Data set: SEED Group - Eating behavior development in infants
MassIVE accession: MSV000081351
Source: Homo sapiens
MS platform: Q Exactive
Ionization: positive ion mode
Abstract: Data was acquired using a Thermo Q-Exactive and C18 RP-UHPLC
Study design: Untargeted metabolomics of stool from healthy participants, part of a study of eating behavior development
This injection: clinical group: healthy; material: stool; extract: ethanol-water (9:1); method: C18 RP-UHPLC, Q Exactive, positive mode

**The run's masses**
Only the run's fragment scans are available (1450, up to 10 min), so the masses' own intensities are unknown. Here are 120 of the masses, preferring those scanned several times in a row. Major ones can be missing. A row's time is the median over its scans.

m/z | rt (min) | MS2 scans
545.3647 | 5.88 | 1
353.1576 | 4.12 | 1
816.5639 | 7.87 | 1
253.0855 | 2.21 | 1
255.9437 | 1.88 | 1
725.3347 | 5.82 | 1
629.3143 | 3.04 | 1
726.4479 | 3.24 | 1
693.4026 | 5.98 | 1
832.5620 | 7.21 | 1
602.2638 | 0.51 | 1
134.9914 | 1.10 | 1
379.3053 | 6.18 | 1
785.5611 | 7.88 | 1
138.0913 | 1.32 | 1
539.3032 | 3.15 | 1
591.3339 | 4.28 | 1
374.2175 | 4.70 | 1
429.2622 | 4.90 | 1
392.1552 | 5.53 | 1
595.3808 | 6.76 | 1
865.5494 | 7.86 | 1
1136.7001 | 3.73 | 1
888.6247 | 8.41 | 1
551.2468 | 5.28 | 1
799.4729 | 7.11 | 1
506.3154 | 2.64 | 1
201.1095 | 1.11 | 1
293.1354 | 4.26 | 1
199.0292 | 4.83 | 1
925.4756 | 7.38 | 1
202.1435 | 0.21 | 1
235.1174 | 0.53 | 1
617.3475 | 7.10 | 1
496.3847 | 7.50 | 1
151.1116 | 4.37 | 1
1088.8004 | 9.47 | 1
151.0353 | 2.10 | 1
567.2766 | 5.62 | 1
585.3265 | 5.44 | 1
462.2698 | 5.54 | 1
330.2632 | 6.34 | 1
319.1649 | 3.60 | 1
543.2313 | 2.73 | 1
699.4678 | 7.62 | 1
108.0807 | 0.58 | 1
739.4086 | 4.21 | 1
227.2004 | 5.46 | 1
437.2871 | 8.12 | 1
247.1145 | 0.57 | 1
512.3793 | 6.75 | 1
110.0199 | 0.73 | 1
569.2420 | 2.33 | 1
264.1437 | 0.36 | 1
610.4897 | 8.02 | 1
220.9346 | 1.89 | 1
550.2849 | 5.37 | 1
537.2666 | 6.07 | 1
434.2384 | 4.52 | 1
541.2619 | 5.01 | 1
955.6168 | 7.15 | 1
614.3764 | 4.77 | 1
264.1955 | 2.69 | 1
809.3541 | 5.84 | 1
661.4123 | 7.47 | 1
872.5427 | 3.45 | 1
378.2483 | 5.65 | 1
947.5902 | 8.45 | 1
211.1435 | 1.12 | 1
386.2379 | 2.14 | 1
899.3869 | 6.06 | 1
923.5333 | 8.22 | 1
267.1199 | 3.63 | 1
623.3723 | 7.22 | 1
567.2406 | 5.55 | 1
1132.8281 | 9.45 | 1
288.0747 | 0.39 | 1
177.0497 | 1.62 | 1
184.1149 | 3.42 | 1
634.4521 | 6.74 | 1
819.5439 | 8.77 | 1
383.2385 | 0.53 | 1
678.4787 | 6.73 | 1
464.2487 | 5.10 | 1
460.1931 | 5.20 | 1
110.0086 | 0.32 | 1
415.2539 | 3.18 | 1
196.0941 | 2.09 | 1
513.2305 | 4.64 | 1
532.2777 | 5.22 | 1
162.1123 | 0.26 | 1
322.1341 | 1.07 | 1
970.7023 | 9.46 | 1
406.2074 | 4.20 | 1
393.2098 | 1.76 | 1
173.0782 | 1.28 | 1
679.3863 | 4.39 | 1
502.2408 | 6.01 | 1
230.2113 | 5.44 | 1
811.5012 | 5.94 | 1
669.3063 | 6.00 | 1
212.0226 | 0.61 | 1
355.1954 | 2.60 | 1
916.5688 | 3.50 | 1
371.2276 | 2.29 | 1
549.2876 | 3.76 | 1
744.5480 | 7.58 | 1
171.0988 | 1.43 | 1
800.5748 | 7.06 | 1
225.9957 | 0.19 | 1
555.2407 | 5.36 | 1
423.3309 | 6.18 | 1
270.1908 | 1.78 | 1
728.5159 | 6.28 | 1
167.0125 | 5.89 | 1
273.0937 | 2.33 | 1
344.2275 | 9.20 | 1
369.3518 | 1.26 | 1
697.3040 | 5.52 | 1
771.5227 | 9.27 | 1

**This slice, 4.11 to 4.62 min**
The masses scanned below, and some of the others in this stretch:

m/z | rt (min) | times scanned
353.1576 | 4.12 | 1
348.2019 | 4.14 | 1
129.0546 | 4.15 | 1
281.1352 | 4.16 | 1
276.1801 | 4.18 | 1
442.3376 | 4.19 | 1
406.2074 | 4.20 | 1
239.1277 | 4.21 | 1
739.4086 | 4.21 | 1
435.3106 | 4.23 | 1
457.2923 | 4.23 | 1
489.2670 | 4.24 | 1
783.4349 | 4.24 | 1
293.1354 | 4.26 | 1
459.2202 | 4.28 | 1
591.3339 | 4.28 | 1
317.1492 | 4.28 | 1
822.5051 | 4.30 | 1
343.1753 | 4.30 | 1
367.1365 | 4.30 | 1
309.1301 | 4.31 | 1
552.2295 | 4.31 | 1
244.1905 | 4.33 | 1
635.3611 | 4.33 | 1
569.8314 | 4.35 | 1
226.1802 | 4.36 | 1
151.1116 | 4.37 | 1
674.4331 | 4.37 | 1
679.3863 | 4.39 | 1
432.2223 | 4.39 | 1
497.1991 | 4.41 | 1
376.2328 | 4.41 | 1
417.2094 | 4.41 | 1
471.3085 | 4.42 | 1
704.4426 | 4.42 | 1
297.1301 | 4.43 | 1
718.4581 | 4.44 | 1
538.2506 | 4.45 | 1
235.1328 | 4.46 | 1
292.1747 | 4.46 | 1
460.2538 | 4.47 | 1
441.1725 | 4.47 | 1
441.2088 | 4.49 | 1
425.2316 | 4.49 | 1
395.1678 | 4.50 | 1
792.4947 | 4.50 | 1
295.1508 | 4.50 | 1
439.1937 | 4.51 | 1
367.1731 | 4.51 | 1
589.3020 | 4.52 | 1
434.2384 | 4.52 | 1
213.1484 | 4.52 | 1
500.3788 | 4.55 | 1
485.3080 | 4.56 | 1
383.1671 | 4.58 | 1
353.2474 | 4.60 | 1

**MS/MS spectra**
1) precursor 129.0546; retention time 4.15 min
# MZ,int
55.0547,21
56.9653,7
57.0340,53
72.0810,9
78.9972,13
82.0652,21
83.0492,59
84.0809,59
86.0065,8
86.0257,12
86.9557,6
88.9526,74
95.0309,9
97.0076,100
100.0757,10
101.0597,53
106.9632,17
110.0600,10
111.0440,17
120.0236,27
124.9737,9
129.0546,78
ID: Losses from the precursor: H2O to 111.0440, CO to 101.0597, CH2O2 to 83.0492, C2H2O3 to 55.0547. Low-mass fragments fit 111.0440 C6H7O2+, 101.0597 C5H9O2+, 83.0492 C5H7O+, 57.0340 C3H5O+, 55.0547 C4H7+.

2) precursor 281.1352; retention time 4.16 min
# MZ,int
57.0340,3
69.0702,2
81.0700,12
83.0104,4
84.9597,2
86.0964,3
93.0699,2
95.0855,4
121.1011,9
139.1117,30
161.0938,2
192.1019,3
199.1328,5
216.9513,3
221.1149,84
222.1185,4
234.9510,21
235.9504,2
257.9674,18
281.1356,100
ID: Ion C13H22NaO5+, likely [M+Na]+ of C13H22O5; structure open. This ion alone may not settle the call.
Annotated peaks:
81.0700: C6H9+
83.0104: C2H4NaO2+ (C11H18O3 lost)
95.0855: C7H11+ (C6H11NaO5 lost)
121.1011: C9H13+ (C4H9NaO5 lost)
139.1117: C9H15O+ (C4H7NaO4 lost)
199.1328: C11H19O3+ (C2H3NaO2 lost)
221.1149: C11H18NaO3+ (C2H4O2 lost)
281.1356: C13H22NaO5+ precursor

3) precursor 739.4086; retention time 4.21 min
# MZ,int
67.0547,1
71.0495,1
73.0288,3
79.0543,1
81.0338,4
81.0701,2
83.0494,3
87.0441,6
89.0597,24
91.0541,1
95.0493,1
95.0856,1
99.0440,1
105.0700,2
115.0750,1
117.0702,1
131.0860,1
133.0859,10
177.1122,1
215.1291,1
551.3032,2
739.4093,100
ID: Ion C33H64NaO16+, likely [M+Na]+ of C33H64O16; structure open. This ion alone may not settle the call.
Annotated peaks:
67.0547: C5H7+
71.0495: C4H7O+
73.0288: C3H5O2+
79.0543: C6H7+
81.0338: C5H5O+
81.0701: C6H9+
83.0494: C5H7O+
87.0441: C4H7O2+
89.0597: C4H9O2+
91.0541: C7H7+
95.0493: C6H7O+
95.0856: C7H11+
99.0440: C5H7O2+
105.0700: C8H9+
115.0750: C6H11O2+
117.0702: C9H9+
131.0860: C10H11+
177.1122: C8H17O4+
551.3032: C24H48NaO12+ (C9H16O4 lost)
739.4093: C33H64NaO16+ precursor

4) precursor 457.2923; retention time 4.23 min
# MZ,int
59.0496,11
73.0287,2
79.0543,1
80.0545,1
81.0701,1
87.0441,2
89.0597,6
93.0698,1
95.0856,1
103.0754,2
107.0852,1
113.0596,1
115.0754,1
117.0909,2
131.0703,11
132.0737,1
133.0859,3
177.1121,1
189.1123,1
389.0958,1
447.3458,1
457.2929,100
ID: Ion formula probably C26H42NaO5+. This ion alone may not settle the call.
Annotated peaks:
59.0496: C3H7O+
73.0287: C3H5O2+
79.0543: C6H7+
81.0701: C6H9+
87.0441: C4H7O2+
93.0698: C7H9+
95.0856: C7H11+
103.0754: C5H11O2+
107.0852: C8H11+
113.0596: C6H9O2+
115.0754: C6H11O2+
117.0909: C6H13O2+
131.0703: C6H11O3+
189.1123: C9H17O4+
457.2929: C26H42NaO5+ precursor

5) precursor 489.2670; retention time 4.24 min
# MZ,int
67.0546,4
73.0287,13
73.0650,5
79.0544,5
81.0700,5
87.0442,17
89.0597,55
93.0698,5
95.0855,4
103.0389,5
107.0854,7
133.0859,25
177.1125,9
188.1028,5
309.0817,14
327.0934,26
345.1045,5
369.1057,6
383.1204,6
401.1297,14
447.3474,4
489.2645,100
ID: Ion formula probably C22H42NaO10+. This ion alone may not settle the call.
Annotated peaks:
67.0546: C5H7+
73.0287: C3H5O2+
73.0650: C4H9O+
79.0544: C6H7+
81.0700: C6H9+
87.0442: C4H7O2+
89.0597: C4H9O2+
93.0698: C7H9+
95.0855: C7H11+
103.0389: C4H7O3+
107.0854: C8H11+
177.1125: C8H17O4+
489.2645: C22H42NaO10+ precursor

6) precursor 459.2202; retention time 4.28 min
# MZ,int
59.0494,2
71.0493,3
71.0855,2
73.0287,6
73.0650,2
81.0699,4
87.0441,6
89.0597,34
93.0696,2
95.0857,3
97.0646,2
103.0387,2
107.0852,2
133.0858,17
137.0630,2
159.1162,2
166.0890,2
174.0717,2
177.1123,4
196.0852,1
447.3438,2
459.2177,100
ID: Low-mass fragments fit 159.1162 C12H15+, 107.0852 C8H11+, 95.0857 C7H11+, 93.0696 C7H9+, 89.0597 C4H9O2+, 87.0441 C4H7O2+, 81.0699 C6H9+, 73.0650 C4H9O+, 73.0287 C3H5O2+, 71.0493 C4H7O+, 59.0494 C3H7O+. Possible markers: 89.0597 (polyethylene glycol unit). Ranked ion formulas (unconfirmed): C20H36NaO10+ 0.22.

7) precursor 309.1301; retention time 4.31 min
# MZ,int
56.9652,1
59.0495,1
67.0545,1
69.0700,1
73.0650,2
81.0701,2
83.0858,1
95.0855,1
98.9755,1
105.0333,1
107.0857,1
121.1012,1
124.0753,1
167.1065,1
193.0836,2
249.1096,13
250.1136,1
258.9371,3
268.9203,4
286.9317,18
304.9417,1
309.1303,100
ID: Ion C14H22NaO6+, likely [M+Na]+ of C14H22O6; structure open.

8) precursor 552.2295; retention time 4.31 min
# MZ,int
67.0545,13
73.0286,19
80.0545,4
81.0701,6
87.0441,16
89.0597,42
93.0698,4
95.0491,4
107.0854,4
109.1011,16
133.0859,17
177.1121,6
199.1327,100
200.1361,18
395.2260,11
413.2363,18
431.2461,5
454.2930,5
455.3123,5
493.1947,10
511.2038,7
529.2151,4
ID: Low-mass fragments fit 109.1011 C8H13+, 89.0597 C4H9O2+, 87.0441 C4H7O2+, 81.0701 C6H9+, 73.0286 C3H5O2+, 67.0545 C5H7+. Possible markers: 89.0597 (polyethylene glycol unit). Ranked ion formulas (unconfirmed): C20H40N3NaO11P+ 0.19.

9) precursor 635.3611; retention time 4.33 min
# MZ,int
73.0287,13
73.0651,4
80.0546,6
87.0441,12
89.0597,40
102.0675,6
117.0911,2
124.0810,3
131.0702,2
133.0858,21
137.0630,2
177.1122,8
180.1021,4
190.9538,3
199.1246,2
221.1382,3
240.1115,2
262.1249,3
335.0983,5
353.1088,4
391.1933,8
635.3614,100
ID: Low-mass fragments fit 131.0702 C6H11O3+, 117.0911 C6H13O2+, 89.0597 C4H9O2+, 87.0441 C4H7O2+, 73.0651 C4H9O+, 73.0287 C3H5O2+. Possible markers: 89.0597 (polyethylene glycol unit).

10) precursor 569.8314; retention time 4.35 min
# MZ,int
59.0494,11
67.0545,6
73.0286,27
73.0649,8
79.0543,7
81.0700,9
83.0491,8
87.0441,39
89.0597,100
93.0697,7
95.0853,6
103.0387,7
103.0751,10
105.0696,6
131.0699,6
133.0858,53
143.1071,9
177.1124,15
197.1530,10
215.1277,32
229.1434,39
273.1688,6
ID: Low-mass fragments fit 143.1071 C8H15O2+, 131.0699 C6H11O3+, 105.0696 C8H9+, 103.0751 C5H11O2+, 103.0387 C4H7O3+, 95.0853 C7H11+, 93.0697 C7H9+, 89.0597 C4H9O2+, 87.0441 C4H7O2+, 83.0491 C5H7O+, 81.0700 C6H9+, 79.0543 C6H7+, 73.0649 C4H9O+, 73.0286 C3H5O2+, 67.0545 C5H7+, 59.0494 C3H7O+. Possible markers: 89.0597 (polyethylene glycol unit).

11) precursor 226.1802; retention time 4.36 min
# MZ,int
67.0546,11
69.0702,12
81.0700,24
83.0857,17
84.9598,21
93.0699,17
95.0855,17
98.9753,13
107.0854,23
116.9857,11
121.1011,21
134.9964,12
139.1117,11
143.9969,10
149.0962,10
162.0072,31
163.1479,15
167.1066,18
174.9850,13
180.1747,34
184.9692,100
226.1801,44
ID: Composition C13H24NO2+; not identified further. A better scan would help confirm this.
Annotated peaks:
67.0546: C5H7+ (C8H17NO2 lost)
69.0702: C5H9+ (C8H15NO2 lost)
81.0700: C6H9+ (C7H15NO2 lost)
83.0857: C6H11+ (C7H13NO2 lost)
93.0699: C7H9+ (C6H15NO2 lost)
95.0855: C7H11+ (C6H13NO2 lost)
107.0854: C8H11+ (C5H13NO2 lost)
121.1011: C9H13+ (C4H11NO2 lost)
139.1117: C9H15O+ (C4H9NO lost)
149.0962: C10H13O+
163.1479: C12H19+ (CH5NO2 lost)
167.1066: C10H15O2+ (C3H9N lost)
180.1747: C12H22N+ (CH2O2 lost)
226.1801: C13H24NO2+ precursor

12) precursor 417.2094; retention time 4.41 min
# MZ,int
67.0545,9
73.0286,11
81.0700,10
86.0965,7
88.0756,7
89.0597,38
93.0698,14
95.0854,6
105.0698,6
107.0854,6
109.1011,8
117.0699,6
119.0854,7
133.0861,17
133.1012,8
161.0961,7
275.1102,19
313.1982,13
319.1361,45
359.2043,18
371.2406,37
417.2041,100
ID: Low-mass fragments fit 119.0854 C9H11+, 117.0699 C9H9+, 109.1011 C8H13+, 107.0854 C8H11+, 105.0698 C8H9+, 95.0854 C7H11+, 93.0698 C7H9+, 89.0597 C4H9O2+, 88.0756 C4H10NO+, 86.0965 C5H12N+, 81.0700 C6H9+, 73.0286 C3H5O2+, 67.0545 C5H7+. Possible markers: 89.0597 (polyethylene glycol unit), 86.0965 (leucine or isoleucine immonium).

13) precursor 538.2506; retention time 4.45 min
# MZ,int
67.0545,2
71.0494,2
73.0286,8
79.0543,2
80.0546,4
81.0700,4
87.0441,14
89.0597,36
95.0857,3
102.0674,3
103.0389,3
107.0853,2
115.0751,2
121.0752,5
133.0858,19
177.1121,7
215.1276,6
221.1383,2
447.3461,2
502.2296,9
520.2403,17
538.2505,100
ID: Losses from the precursor: H2O to 520.2403, 2 H2O to 502.2296. Ranked ion formulas (unconfirmed): C23H40NO13+ 0.76. Assuming C23H40NO13+: peaks explained: 520.2403 C23H38NO12+, 502.2296 C23H36NO11+, 221.1383 C10H21O5+, 215.1276 C11H19O4+, 177.1121 C8H17O4+, 115.0751 C6H11O2+, 107.0853 C8H11+, 103.0389 C4H7O3+, 95.0857 C7H11+, 89.0597 C4H9O2+, 87.0441 C4H7O2+, 81.0700 C6H9+, 79.0543 C6H7+, 73.0286 C3H5O2+, 71.0494 C4H7O+, 67.0545 C5H7+.

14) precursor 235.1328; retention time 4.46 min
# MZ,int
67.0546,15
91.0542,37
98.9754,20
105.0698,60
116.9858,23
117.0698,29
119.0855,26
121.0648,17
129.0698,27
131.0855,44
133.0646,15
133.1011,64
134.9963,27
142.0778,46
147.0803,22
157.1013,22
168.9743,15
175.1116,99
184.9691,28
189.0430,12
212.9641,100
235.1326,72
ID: Composition C14H19O3+; not identified further.
Annotated peaks:
67.0546: C5H7+ (C9H12O3 lost)
91.0542: C7H7+ (C7H12O3 lost)
105.0698: C8H9+ (C6H10O3 lost)
117.0698: C9H9+ (C5H10O3 lost)
119.0855: C9H11+ (C5H8O3 lost)
121.0648: C8H9O+ (C6H10O2 lost)
129.0698: C10H9+ (C4H10O3 lost)
131.0855: C10H11+ (C4H8O3 lost)
133.0646: C9H9O+ (C5H10O2 lost)
142.0778: C11H10+•
147.0803: C10H11O+ (C4H8O2 lost)
157.1013: C12H13+ (C2H6O3 lost)
175.1116: C12H15O+ (C2H4O2 lost)
235.1326: C14H19O3+ precursor

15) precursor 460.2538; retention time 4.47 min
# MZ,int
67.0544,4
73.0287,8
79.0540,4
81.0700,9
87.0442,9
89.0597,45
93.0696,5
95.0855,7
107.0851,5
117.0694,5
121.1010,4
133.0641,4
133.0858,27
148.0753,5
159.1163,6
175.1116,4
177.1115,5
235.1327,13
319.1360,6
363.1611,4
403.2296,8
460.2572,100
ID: Ranked ion formulas (unconfirmed): C22H38NO9+ 0.72. Assuming C22H38NO9+: assigned product ions: 235.1327 C14H19O3+, 177.1115 C8H17O4+, 175.1116 C12H15O+, 159.1163 C12H15+, 133.0641 C9H9O+, 121.1010 C9H13+, 117.0694 C9H9+, 107.0851 C8H11+, 95.0855 C7H11+, 93.0696 C7H9+, 89.0597 C4H9O2+, 87.0442 C4H7O2+, 81.0700 C6H9+, 79.0540 C6H7+, 73.0287 C3H5O2+, 67.0544 C5H7+.

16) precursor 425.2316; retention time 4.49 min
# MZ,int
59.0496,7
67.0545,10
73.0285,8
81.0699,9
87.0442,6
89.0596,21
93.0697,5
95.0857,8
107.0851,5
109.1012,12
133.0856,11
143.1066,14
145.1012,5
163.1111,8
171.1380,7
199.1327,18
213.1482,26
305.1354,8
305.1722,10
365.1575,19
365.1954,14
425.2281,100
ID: Tentatively Dehydrocholic acid, CC(CCC(=O)O)C1CCC2C3C(=O)CC4CC(=O)CCC4(C)C3CC(=O)C12C or a related isomer (C24H34O5, [M+Na]+). This ion alone may not settle the call.
Annotated peaks:
59.0496: C3H7O+
67.0545: C5H7+
73.0285: C3H5O2+
81.0699: C6H9+
87.0442: C4H7O2+
93.0697: C7H9+
95.0857: C7H11+
107.0851: C8H11+
109.1012: C8H13+
143.1066: C8H15O2+
145.1012: C11H13+
163.1111: C11H15O+
171.1380: C10H19O2+
199.1327: C11H19O3+
213.1482: C12H21O3+
305.1354: C15H22NaO5+ (C9H12 lost)
305.1722: C16H26NaO4+ (C8H8O lost)
425.2281: C24H34NaO5+ precursor

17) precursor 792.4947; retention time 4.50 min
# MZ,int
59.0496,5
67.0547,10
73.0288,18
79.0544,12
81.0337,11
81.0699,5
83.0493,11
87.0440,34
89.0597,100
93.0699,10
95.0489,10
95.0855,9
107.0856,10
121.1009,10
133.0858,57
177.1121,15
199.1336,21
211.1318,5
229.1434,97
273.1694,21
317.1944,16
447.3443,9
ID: Ion C36H74NO17+, likely [M+NH4]+ of C36H70O17; structure open.
Annotated peaks:
59.0496: C3H7O+
67.0547: C5H7+
73.0288: C3H5O2+
79.0544: C6H7+
81.0337: C5H5O+
81.0699: C6H9+
83.0493: C5H7O+
87.0440: C4H7O2+
89.0597: C4H9O2+
93.0699: C7H9+
95.0489: C6H7O+
95.0855: C7H11+
107.0856: C8H11+
121.1009: C9H13+
177.1121: C8H17O4+
199.1336: C11H19O3+
211.1318: C12H19O3+
229.1434: C12H21O4+
273.1694: C14H25O5+
Possible structures for C36H70O17 [M+NH4]+ (probability):
O=C(O)CCCCCCCCC(=O)OCCOCCOCCOCCOCCOCCOCCOCCOCCOCCOCCOCCOCCO (in silico) (10%)
something else (90%)

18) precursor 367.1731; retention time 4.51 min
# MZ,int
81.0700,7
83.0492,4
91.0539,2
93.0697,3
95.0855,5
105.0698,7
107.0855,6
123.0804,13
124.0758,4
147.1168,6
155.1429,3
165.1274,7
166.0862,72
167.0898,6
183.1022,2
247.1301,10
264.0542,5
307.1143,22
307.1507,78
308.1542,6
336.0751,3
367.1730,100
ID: Ion C17H28NaO7+, likely [M+Na]+ of C17H28O7; structure open.
Annotated peaks:
81.0700: C6H9+
83.0492: C5H7O+
95.0855: C7H11+
105.0698: C8H9+
107.0855: C8H11+
123.0804: C8H11O+
147.1168: C11H15+
165.1274: C11H17O+
247.1301: C13H20NaO3+ (C4H8O4 lost)
307.1143: C14H20NaO6+ (C3H8O lost)
307.1507: C15H24NaO5+ (C2H4O2 lost)
367.1730: C17H28NaO7+ precursor

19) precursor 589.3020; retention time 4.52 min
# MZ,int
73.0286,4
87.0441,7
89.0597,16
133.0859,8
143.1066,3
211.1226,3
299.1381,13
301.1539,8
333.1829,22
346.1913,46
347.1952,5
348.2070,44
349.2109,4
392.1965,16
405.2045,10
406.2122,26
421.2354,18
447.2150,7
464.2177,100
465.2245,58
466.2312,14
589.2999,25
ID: Ion C33H41N4O6+, likely [M+H]+ of C33H40N4O6; structure open. Class: Tetrapyrroles and derivatives.
Annotated peaks:
73.0286: C3H5O2+
87.0441: C4H7O2+
299.1381: C17H19N2O3+
301.1539: C17H21N2O3+
333.1829: C21H23N3O+•
346.1913: C22H24N3O+
348.2070: C22H26N3O+
392.1965: C23H26N3O3+ (C10H15NO3 lost)
406.2122: C24H28N3O3+ (C9H13NO3 lost)
421.2354: C25H31N3O3+•
464.2177: C26H30N3O5+ (C7H11NO lost)
465.2245: C26H31N3O5+•
589.2999: C33H41N4O6+ precursor
Possible structures for C33H40N4O6 [M+H]+ (probability):
CC=C1C(=CC2=NC(=Cc3[nH]c(CC4NC(=O)C(CC)=C4C)c(C)c3CCC(=O)O)C(CCC(=O)O)=C2C)NC(=O)C1C (in silico) (10%)
something else (90%)

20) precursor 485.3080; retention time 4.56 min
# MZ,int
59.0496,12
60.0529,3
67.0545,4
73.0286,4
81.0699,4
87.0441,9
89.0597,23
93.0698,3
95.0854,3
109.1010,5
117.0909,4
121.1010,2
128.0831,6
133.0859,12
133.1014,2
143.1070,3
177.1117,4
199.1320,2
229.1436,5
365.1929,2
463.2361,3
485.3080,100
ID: Low-mass fragments fit 143.1070 C8H15O2+, 121.1010 C9H13+, 117.0909 C6H13O2+, 109.1010 C8H13+, 95.0854 C7H11+, 93.0698 C7H9+, 89.0597 C4H9O2+, 87.0441 C4H7O2+, 81.0699 C6H9+, 73.0286 C3H5O2+, 67.0545 C5H7+, 59.0496 C3H7O+. Possible markers: 89.0597 (polyethylene glycol unit). Ranked ion formulas (unconfirmed): C24H46NaO8+ 0.22.

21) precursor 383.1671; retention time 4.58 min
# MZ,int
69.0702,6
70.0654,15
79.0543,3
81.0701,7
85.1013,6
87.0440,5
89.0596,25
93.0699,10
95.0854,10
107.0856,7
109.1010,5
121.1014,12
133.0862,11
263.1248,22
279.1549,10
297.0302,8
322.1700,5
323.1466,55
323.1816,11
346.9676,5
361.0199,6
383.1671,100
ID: Losses from the precursor: C2H4O2 to 323.1466. Low-mass fragments fit 121.1014 C9H13+, 109.1010 C8H13+, 107.0856 C8H11+, 95.0854 C7H11+, 93.0699 C7H9+, 89.0596 C4H9O2+, 87.0440 C4H7O2+, 85.1013 C6H13+, 81.0701 C6H9+, 79.0543 C6H7+, 70.0654 C4H8N+, 69.0702 C5H9+. Possible markers: 89.0596 (polyethylene glycol unit), 70.0654 (proline immonium).

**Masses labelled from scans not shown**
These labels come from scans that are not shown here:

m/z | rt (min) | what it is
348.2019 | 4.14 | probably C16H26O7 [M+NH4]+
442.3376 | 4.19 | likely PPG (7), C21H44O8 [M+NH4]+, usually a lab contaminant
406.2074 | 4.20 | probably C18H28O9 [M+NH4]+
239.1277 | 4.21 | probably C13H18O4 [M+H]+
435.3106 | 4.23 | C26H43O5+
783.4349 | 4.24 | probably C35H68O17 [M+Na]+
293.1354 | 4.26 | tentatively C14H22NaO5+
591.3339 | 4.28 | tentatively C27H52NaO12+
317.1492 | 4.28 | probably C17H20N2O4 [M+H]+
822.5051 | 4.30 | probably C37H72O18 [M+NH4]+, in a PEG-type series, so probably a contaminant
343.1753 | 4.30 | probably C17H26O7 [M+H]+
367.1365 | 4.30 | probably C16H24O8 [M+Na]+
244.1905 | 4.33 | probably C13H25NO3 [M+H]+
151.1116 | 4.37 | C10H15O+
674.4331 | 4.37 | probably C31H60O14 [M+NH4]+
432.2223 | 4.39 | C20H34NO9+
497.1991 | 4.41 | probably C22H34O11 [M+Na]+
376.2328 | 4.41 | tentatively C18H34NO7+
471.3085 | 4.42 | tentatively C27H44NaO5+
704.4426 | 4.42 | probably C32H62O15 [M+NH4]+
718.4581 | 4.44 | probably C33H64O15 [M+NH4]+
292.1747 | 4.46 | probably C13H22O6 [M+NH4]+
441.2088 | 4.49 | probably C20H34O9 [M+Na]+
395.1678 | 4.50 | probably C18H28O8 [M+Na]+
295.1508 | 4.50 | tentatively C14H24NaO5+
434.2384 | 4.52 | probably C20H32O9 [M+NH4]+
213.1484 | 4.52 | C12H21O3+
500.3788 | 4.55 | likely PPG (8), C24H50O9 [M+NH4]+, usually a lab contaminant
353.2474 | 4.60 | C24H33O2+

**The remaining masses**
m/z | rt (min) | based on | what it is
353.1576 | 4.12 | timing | probably [M+Na]+ of the molecule that gives 348.2019 (C16H26O7)
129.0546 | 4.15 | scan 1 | no label
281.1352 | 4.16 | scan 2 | probably C13H22O5 [M+Na]+
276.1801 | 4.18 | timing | probably [M+NH4]+ of the molecule that gives 281.1352 (C13H22O5)
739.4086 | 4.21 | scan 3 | probably C33H64O16 [M+Na]+
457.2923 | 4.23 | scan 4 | tentatively C26H42NaO5+
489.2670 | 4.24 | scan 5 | tentatively C22H42NaO10+
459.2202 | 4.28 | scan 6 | no label
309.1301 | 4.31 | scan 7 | probably C14H22O6 [M+Na]+
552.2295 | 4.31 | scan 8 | no label
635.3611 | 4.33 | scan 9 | no label
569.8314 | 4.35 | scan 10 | no label
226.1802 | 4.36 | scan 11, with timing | probably [M+H-H2O]+ of the molecule that gives 244.1905 (C13H25NO3)
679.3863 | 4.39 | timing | probably [M+Na]+ of the molecule that gives 674.4331 (C31H60O14)
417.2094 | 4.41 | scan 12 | no label
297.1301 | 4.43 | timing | probably [M+Na]+ of the molecule that gives 292.1747 (C13H22O6)
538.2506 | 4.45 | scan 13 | no label
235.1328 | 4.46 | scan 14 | C14H19O3+
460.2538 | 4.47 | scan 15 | no label
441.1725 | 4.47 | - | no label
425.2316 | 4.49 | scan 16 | tentatively Dehydrocholic acid or an isomer, C24H34O5 [M+Na]+
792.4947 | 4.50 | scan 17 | probably C36H70O17 [M+NH4]+
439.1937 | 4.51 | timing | probably [M+Na]+ of the molecule that gives 434.2384 (C20H32O9)
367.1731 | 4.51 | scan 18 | probably C17H28O7 [M+Na]+
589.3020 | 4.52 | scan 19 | probably C33H40N4O6 [M+H]+
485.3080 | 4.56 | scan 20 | no label
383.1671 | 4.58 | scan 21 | no label

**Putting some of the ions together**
- At 4.14 min, 2 masses probably come from one molecule, C16H26O7: 348.2019 [M+NH4]+ and 353.1576 [M+Na]+.
- At 4.16 min, 2 masses probably come from one molecule, C13H22O5: 281.1352 [M+Na]+ and 276.1801 [M+NH4]+.
- At 4.33 min, 2 masses probably come from one molecule, C13H25NO3: 244.1905 [M+H]+ and 226.1802 [M+H-H2O]+.
- At 4.37 min, 2 masses probably come from one molecule, C31H60O14: 674.4331 [M+NH4]+ and 679.3863 [M+Na]+.
- At 4.46 min, 2 masses probably come from one molecule, C13H22O6: 292.1747 [M+NH4]+ and 297.1301 [M+Na]+.
- At 4.52 min, 2 masses probably come from one molecule, C20H32O9: 434.2384 [M+NH4]+ and 439.1937 [M+Na]+.